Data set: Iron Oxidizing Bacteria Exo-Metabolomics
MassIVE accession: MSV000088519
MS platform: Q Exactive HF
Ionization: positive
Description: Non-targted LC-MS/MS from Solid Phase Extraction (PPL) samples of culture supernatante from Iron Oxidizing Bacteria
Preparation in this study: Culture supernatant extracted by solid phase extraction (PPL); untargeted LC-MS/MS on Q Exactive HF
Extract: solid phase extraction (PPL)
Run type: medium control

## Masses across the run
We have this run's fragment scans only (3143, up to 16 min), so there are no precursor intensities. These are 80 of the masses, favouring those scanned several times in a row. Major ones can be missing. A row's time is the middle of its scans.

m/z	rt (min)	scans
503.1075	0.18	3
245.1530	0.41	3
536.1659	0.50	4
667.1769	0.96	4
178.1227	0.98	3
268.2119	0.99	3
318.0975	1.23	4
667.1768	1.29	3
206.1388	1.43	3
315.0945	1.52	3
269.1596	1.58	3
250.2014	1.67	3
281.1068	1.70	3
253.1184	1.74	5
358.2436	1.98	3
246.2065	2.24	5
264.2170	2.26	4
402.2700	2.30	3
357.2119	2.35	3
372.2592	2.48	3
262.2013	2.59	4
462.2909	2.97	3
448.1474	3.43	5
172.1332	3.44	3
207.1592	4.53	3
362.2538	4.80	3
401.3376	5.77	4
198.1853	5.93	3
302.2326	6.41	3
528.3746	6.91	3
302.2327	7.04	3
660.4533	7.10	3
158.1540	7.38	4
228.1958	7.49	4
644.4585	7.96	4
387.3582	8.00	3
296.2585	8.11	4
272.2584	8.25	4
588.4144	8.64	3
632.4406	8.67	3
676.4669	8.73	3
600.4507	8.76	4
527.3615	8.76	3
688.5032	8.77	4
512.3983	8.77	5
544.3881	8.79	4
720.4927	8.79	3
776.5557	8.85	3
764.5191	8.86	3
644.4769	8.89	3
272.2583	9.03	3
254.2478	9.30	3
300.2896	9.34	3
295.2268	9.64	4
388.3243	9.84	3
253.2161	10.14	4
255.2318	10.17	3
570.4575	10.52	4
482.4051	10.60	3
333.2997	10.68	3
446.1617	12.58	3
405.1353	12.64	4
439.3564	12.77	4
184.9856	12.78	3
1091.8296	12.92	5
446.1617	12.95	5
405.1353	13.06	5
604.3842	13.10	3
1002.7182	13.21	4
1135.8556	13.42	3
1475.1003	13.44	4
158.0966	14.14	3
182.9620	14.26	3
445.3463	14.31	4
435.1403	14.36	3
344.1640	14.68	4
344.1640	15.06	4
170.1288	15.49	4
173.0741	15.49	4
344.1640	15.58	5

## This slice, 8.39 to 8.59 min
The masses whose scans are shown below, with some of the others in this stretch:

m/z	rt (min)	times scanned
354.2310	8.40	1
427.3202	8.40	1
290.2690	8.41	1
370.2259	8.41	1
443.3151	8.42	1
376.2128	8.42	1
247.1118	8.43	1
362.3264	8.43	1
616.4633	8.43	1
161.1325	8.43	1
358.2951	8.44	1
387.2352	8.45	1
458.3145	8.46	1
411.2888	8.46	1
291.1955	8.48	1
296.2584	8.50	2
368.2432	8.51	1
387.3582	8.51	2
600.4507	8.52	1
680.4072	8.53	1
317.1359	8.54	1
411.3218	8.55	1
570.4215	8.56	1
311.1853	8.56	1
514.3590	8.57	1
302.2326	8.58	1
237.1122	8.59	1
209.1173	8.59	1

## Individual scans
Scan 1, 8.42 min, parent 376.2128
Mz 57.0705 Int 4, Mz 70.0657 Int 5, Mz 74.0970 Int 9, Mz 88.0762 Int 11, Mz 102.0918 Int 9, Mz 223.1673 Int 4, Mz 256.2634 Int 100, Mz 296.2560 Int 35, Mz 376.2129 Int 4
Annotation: Best ion formula, uncertain: C16H35NNaO5S+. This ion alone may not settle the call.

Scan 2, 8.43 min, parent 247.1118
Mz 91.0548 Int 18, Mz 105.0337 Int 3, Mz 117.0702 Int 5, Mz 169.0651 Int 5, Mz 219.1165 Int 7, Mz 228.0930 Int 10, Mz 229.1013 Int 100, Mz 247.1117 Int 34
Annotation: C18H15O+; most likely C18H14O as [M+H]+. No structure assigned.
Peak assignments: m/z 247.1117 C18H15O+ (precursor); m/z 229.1013 C18H13+ (H2O lost); m/z 169.0651 C12H9O+ (C6H6 lost); m/z 117.0702 C9H9+; m/z 91.0548 C7H7+

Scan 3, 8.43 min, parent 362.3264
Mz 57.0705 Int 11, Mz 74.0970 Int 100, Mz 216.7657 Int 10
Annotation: Composition C20H44NO4+; not identified further.
Peak assignments: m/z 74.0970 C4H12N+; m/z 57.0705 C4H9+

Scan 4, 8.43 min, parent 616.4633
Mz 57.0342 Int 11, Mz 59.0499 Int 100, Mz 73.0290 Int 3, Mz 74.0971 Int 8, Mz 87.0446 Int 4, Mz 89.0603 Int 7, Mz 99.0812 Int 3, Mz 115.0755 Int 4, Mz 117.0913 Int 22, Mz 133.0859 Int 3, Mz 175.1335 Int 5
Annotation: [M+NH4]+ of C30H62O11, probably PPG (10), CC(O)COC(C)COC(C)COC(C)COC(C)COC(C)COC(C)COC(C)COC(C)COC(C)CO.
Peak assignments: m/z 175.1335 C9H19O3+; m/z 117.0913 C6H13O2+; m/z 115.0755 C6H11O2+; m/z 89.0603 C4H9O2+ (*COC(C)CO); m/z 87.0446 C4H7O2+; m/z 59.0499 C3H7O+; m/z 57.0342 C3H5O+
Structure candidates for C30H62O11 [M+NH4]+, most likely first: PPG (10), CC(O)COC(C)COC(C)COC(C)COC(C)COC(C)COC(C)COC(C)COC(C)COC(C)CO, p=0.80; CC(O)COC(C)COC(C)COC(C)COC(C)COCC(C)OCC(C)OCC(C)OCC(C)OCC(C)O, p=0.06; other, p=0.14

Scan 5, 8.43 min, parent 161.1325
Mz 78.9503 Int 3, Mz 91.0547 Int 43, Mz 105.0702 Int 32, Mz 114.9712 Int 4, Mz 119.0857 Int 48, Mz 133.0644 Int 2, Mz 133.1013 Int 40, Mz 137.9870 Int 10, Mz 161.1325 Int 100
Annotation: Composition C12H17+; not identified further.
Peak assignments: m/z 161.1325 C12H17+ (precursor); m/z 133.1013 C10H13+ (C2H4 lost); m/z 119.0857 C9H11+ (C3H6 lost); m/z 105.0702 C8H9+ (C4H8 lost); m/z 91.0547 C7H7+ (C5H10 lost)

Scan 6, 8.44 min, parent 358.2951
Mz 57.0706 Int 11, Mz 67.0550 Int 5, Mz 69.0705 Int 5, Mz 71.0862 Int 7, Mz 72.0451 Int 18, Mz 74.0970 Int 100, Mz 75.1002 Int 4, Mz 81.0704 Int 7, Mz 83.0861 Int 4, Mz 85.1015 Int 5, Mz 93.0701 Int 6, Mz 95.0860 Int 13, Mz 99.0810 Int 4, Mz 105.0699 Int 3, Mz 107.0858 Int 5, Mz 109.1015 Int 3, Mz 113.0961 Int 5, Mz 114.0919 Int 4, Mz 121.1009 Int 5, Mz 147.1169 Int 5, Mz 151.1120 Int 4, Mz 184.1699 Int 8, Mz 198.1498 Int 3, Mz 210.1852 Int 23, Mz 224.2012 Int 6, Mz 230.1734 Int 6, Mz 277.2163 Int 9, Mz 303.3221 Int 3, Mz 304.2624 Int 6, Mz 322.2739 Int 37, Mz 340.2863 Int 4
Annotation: Composition C20H40NO4+; not identified further.
Peak assignments: m/z 277.2163 C18H29O2+; m/z 224.2012 C14H26NO+; m/z 210.1852 C13H24NO+; m/z 184.1699 C11H22NO+; m/z 147.1169 C11H15+; m/z 121.1009 C9H13+; m/z 114.0919 C6H12NO+; m/z 113.0961 C7H13O+; m/z 107.0858 C8H11+; m/z 99.0810 C6H11O+; m/z 95.0860 C7H11+; m/z 93.0701 C7H9+; m/z 85.1015 C6H13+; m/z 81.0704 C6H9+; m/z 74.0970 C4H12N+; m/z 72.0451 C3H6NO+; m/z 71.0862 C5H11+; m/z 69.0705 C5H9+; m/z 67.0550 C5H7+; m/z 57.0706 C4H9+

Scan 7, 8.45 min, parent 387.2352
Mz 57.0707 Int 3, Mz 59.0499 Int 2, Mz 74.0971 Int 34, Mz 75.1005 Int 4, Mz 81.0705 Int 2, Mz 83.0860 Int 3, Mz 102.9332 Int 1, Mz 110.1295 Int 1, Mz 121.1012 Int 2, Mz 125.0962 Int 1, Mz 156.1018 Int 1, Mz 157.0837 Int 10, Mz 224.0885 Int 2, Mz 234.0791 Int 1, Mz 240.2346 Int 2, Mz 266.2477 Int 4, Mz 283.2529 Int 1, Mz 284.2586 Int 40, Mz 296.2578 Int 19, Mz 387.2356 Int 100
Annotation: By mass alone: 83.0860 C6H11+, 81.0705 C6H9+, 74.0971 C4H12N+.

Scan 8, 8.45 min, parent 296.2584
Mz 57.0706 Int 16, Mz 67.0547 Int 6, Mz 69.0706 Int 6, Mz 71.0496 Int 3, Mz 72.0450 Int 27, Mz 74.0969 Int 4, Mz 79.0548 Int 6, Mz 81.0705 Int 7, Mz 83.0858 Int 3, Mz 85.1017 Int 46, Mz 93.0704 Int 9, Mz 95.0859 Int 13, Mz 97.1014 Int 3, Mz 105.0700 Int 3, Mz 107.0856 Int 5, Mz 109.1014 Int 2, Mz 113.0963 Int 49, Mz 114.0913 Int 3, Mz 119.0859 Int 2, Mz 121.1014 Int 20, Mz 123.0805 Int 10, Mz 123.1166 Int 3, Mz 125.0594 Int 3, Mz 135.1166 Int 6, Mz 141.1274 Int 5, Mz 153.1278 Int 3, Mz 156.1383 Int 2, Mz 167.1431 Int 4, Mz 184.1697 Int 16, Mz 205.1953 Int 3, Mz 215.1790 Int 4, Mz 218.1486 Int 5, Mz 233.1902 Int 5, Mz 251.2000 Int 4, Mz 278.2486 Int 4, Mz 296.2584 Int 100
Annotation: Composition C18H34NO2+; not identified further.
Peak assignments: m/z 296.2584 C18H34NO2+ (precursor); m/z 278.2486 C18H32NO+ (H2O lost); m/z 233.1902 C16H25O+; m/z 205.1953 C15H25+ (C3H9NO2 lost); m/z 184.1697 C11H22NO+; m/z 167.1431 C11H19O+; m/z 156.1383 C9H18NO+; m/z 153.1278 C10H17O+; m/z 141.1274 C9H17O+; m/z 135.1166 C10H15+; m/z 125.0594 C7H9O2+; m/z 123.1166 C9H15+; m/z 123.0805 C8H11O+; m/z 121.1014 C9H13+; m/z 119.0859 C9H11+; m/z 114.0913 C6H12NO+; m/z 113.0963 C7H13O+; m/z 109.1014 C8H13+; m/z 107.0856 C8H11+; m/z 105.0700 C8H9+; m/z 97.1014 C7H13+; m/z 95.0859 C7H11+; m/z 93.0704 C7H9+; m/z 85.1017 C6H13+; m/z 83.0858 C6H11+; m/z 81.0705 C6H9+; m/z 79.0548 C6H7+; m/z 74.0969 C4H12N+; m/z 72.0450 C3H6NO+; m/z 71.0496 C4H7O+; m/z 69.0706 C5H9+; m/z 67.0547 C5H7+; m/z 57.0706 C4H9+

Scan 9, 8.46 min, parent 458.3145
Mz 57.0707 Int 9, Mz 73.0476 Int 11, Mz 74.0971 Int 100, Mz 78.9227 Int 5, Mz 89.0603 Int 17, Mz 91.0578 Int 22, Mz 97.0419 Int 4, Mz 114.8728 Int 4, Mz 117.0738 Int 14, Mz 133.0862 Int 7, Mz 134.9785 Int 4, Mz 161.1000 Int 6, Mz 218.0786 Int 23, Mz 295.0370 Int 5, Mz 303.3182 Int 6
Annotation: By mass alone: 133.0862 C6H13O3+, 89.0603 C4H9O2+, 74.0971 C4H12N+.

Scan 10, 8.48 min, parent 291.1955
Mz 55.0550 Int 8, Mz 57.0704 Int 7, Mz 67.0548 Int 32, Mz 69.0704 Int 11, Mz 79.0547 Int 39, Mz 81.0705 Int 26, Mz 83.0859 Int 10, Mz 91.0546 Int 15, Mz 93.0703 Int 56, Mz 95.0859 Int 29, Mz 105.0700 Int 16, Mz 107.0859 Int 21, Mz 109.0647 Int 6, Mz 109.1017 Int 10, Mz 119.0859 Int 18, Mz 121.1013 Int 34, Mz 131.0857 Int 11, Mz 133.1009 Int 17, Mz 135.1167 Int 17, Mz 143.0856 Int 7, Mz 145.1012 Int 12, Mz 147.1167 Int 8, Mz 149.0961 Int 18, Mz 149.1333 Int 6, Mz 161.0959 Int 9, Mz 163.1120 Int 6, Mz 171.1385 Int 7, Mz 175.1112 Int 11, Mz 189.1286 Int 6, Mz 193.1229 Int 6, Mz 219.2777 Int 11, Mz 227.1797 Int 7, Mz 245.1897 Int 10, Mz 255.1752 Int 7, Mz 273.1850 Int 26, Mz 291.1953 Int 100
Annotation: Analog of FA 18:4; mass difference +13.9793, +O -H2. 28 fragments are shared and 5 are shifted. That gives C18H26O3 ([M+H]+). Suggests CH2 oxidized to a carbonyl. The link is tentative.
Peak assignments: m/z 291.1953 C18H27O3+ (precursor); m/z 273.1850 C18H25O2+ (H2O lost); m/z 189.1286 C13H17O+; m/z 163.1120 C11H15O+; m/z 161.0959 C11H13O+; m/z 149.1333 C11H17+; m/z 149.0961 C10H13O+; m/z 147.1167 C11H15+; m/z 145.1012 C11H13+; m/z 143.0856 C11H11+; m/z 135.1167 C10H15+; m/z 133.1009 C10H13+; m/z 131.0857 C10H11+; m/z 121.1013 C9H13+; m/z 119.0859 C9H11+; m/z 109.1017 C8H13+; m/z 109.0647 C7H9O+; m/z 107.0859 C8H11+; m/z 105.0700 C8H9+; m/z 95.0859 C7H11+; m/z 93.0703 C7H9+; m/z 91.0546 C7H7+; m/z 83.0859 C6H11+; m/z 81.0705 C6H9+; m/z 79.0547 C6H7+; m/z 69.0704 C5H9+; m/z 67.0548 C5H7+; m/z 57.0704 C4H9+; m/z 55.0550 C4H7+

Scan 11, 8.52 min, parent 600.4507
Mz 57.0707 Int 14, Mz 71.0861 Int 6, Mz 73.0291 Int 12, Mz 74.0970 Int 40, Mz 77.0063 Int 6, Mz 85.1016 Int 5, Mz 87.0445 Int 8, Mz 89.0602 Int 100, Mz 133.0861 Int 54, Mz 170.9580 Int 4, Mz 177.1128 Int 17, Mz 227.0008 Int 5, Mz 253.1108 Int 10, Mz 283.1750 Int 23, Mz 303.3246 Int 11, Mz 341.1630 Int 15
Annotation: By mass alone: 133.0861 C6H13O3+, 89.0602 C4H9O2+, 87.0445 C4H7O2+, 74.0970 C4H12N+, 73.0291 C3H5O2+, 71.0861 C5H11+.

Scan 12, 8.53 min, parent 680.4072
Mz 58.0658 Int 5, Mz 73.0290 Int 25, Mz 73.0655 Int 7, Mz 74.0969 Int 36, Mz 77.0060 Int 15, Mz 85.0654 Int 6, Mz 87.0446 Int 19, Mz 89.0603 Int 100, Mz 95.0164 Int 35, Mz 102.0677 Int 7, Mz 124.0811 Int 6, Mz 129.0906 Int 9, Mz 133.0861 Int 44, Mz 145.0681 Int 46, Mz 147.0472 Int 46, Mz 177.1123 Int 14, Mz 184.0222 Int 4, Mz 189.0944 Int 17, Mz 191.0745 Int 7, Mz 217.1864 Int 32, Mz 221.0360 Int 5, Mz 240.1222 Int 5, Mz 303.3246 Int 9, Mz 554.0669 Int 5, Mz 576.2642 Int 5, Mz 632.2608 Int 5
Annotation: By mass alone: 133.0861 C6H13O3+, 89.0603 C4H9O2+, 87.0446 C4H7O2+, 85.0654 C5H9O+, 74.0969 C4H12N+, 73.0290 C3H5O2+, 58.0658 C3H8N+.

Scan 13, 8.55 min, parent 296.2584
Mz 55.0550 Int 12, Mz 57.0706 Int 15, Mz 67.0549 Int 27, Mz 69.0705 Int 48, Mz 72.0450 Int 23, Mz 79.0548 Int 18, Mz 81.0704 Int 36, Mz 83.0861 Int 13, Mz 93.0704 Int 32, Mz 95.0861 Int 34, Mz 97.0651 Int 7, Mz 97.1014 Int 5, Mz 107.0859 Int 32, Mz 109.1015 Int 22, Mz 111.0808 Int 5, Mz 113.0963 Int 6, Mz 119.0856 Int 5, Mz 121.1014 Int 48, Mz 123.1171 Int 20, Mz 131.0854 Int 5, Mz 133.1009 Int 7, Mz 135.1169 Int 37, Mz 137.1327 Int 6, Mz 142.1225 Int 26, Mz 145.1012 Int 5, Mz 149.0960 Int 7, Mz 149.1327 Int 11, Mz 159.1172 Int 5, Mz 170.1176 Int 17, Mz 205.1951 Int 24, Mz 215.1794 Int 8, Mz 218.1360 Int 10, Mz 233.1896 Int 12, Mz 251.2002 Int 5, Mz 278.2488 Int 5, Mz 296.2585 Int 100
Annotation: Composition C18H34NO2+; not identified further.
Peak assignments: m/z 296.2585 C18H34NO2+ (precursor); m/z 278.2488 C18H32NO+ (H2O lost); m/z 215.1794 C16H23+; m/z 205.1951 C15H25+ (C3H9NO2 lost); m/z 170.1176 C9H16NO2+; m/z 159.1172 C12H15+; m/z 149.1327 C11H17+; m/z 149.0960 C10H13O+; m/z 145.1012 C11H13+; m/z 137.1327 C10H17+; m/z 135.1169 C10H15+; m/z 133.1009 C10H13+; m/z 131.0854 C10H11+; m/z 123.1171 C9H15+; m/z 121.1014 C9H13+; m/z 119.0856 C9H11+; m/z 113.0963 C7H13O+; m/z 111.0808 C7H11O+; m/z 109.1015 C8H13+; m/z 107.0859 C8H11+; m/z 97.1014 C7H13+; m/z 97.0651 C6H9O+; m/z 95.0861 C7H11+; m/z 93.0704 C7H9+; m/z 83.0861 C6H11+; m/z 81.0704 C6H9+; m/z 79.0548 C6H7+; m/z 69.0705 C5H9+; m/z 67.0549 C5H7+; m/z 57.0706 C4H9+; m/z 55.0550 C4H7+

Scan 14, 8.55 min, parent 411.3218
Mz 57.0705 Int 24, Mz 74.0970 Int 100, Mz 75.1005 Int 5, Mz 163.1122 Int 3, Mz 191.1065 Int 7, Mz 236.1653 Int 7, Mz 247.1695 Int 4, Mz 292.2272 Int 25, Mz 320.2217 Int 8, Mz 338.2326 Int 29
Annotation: C23H43N2O4+; most likely C23H42N2O4 as [M+H]+. No structure assigned. This scan alone may not settle the call.
Peak assignments: m/z 292.2272 C18H30NO2+; m/z 236.1653 C14H22NO2+; m/z 191.1065 C12H15O2+; m/z 74.0970 C4H12N+; m/z 57.0705 C4H9+

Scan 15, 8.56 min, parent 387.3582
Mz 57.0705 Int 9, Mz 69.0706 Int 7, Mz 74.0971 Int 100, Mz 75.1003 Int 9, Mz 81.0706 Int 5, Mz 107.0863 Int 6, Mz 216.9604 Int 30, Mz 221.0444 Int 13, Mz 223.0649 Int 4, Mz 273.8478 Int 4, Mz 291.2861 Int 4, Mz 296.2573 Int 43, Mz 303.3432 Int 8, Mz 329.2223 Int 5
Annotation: By mass alone: 107.0863 C8H11+, 74.0971 C4H12N+, 69.0706 C5H9+, 57.0705 C4H9+.

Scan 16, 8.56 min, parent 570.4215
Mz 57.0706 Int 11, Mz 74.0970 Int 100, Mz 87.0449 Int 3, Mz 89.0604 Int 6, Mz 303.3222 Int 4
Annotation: Tentative formulas, best first: C28H60NO10+, score 0.58. Under C28H60NO10+: assigned product ions: 89.0604 C4H9O2+, 57.0706 C4H9+.

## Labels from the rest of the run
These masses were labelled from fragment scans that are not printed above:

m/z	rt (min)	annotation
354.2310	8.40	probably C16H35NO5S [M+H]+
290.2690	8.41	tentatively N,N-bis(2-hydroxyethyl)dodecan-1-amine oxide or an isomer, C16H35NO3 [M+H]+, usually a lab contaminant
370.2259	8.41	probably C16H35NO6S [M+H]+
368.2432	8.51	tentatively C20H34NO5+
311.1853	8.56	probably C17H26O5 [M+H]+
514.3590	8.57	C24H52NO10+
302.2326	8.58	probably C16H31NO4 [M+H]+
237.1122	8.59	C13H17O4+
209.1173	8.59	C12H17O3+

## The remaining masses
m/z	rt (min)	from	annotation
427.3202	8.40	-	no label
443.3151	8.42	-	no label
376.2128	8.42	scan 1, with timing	probably [M+Na]+ of the molecule that gives 354.2310 (C16H35NO5S)
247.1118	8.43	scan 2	probably C18H14O [M+H]+
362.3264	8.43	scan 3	C20H44NO4+
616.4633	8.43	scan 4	likely PPG (10), C30H62O11 [M+NH4]+, usually a lab contaminant
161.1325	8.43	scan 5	C12H17+
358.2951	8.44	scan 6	C20H40NO4+
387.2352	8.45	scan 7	no label
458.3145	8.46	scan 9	no label
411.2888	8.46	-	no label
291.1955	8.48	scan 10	probably C18H26O3 [M+H]+
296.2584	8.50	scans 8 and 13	C18H34NO2+
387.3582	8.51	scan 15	no label
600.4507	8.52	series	probably an ethoxylated polymer, in a series 44.026 Da apart in neutral mass
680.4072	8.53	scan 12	no label
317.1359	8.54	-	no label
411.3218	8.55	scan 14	probably C23H42N2O4 [M+H]+
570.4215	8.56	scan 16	no label

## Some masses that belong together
- At 8.40 min, 2 masses probably come from one molecule, C16H35NO5S: 354.2310 [M+H]+ and 376.2128 [M+Na]+.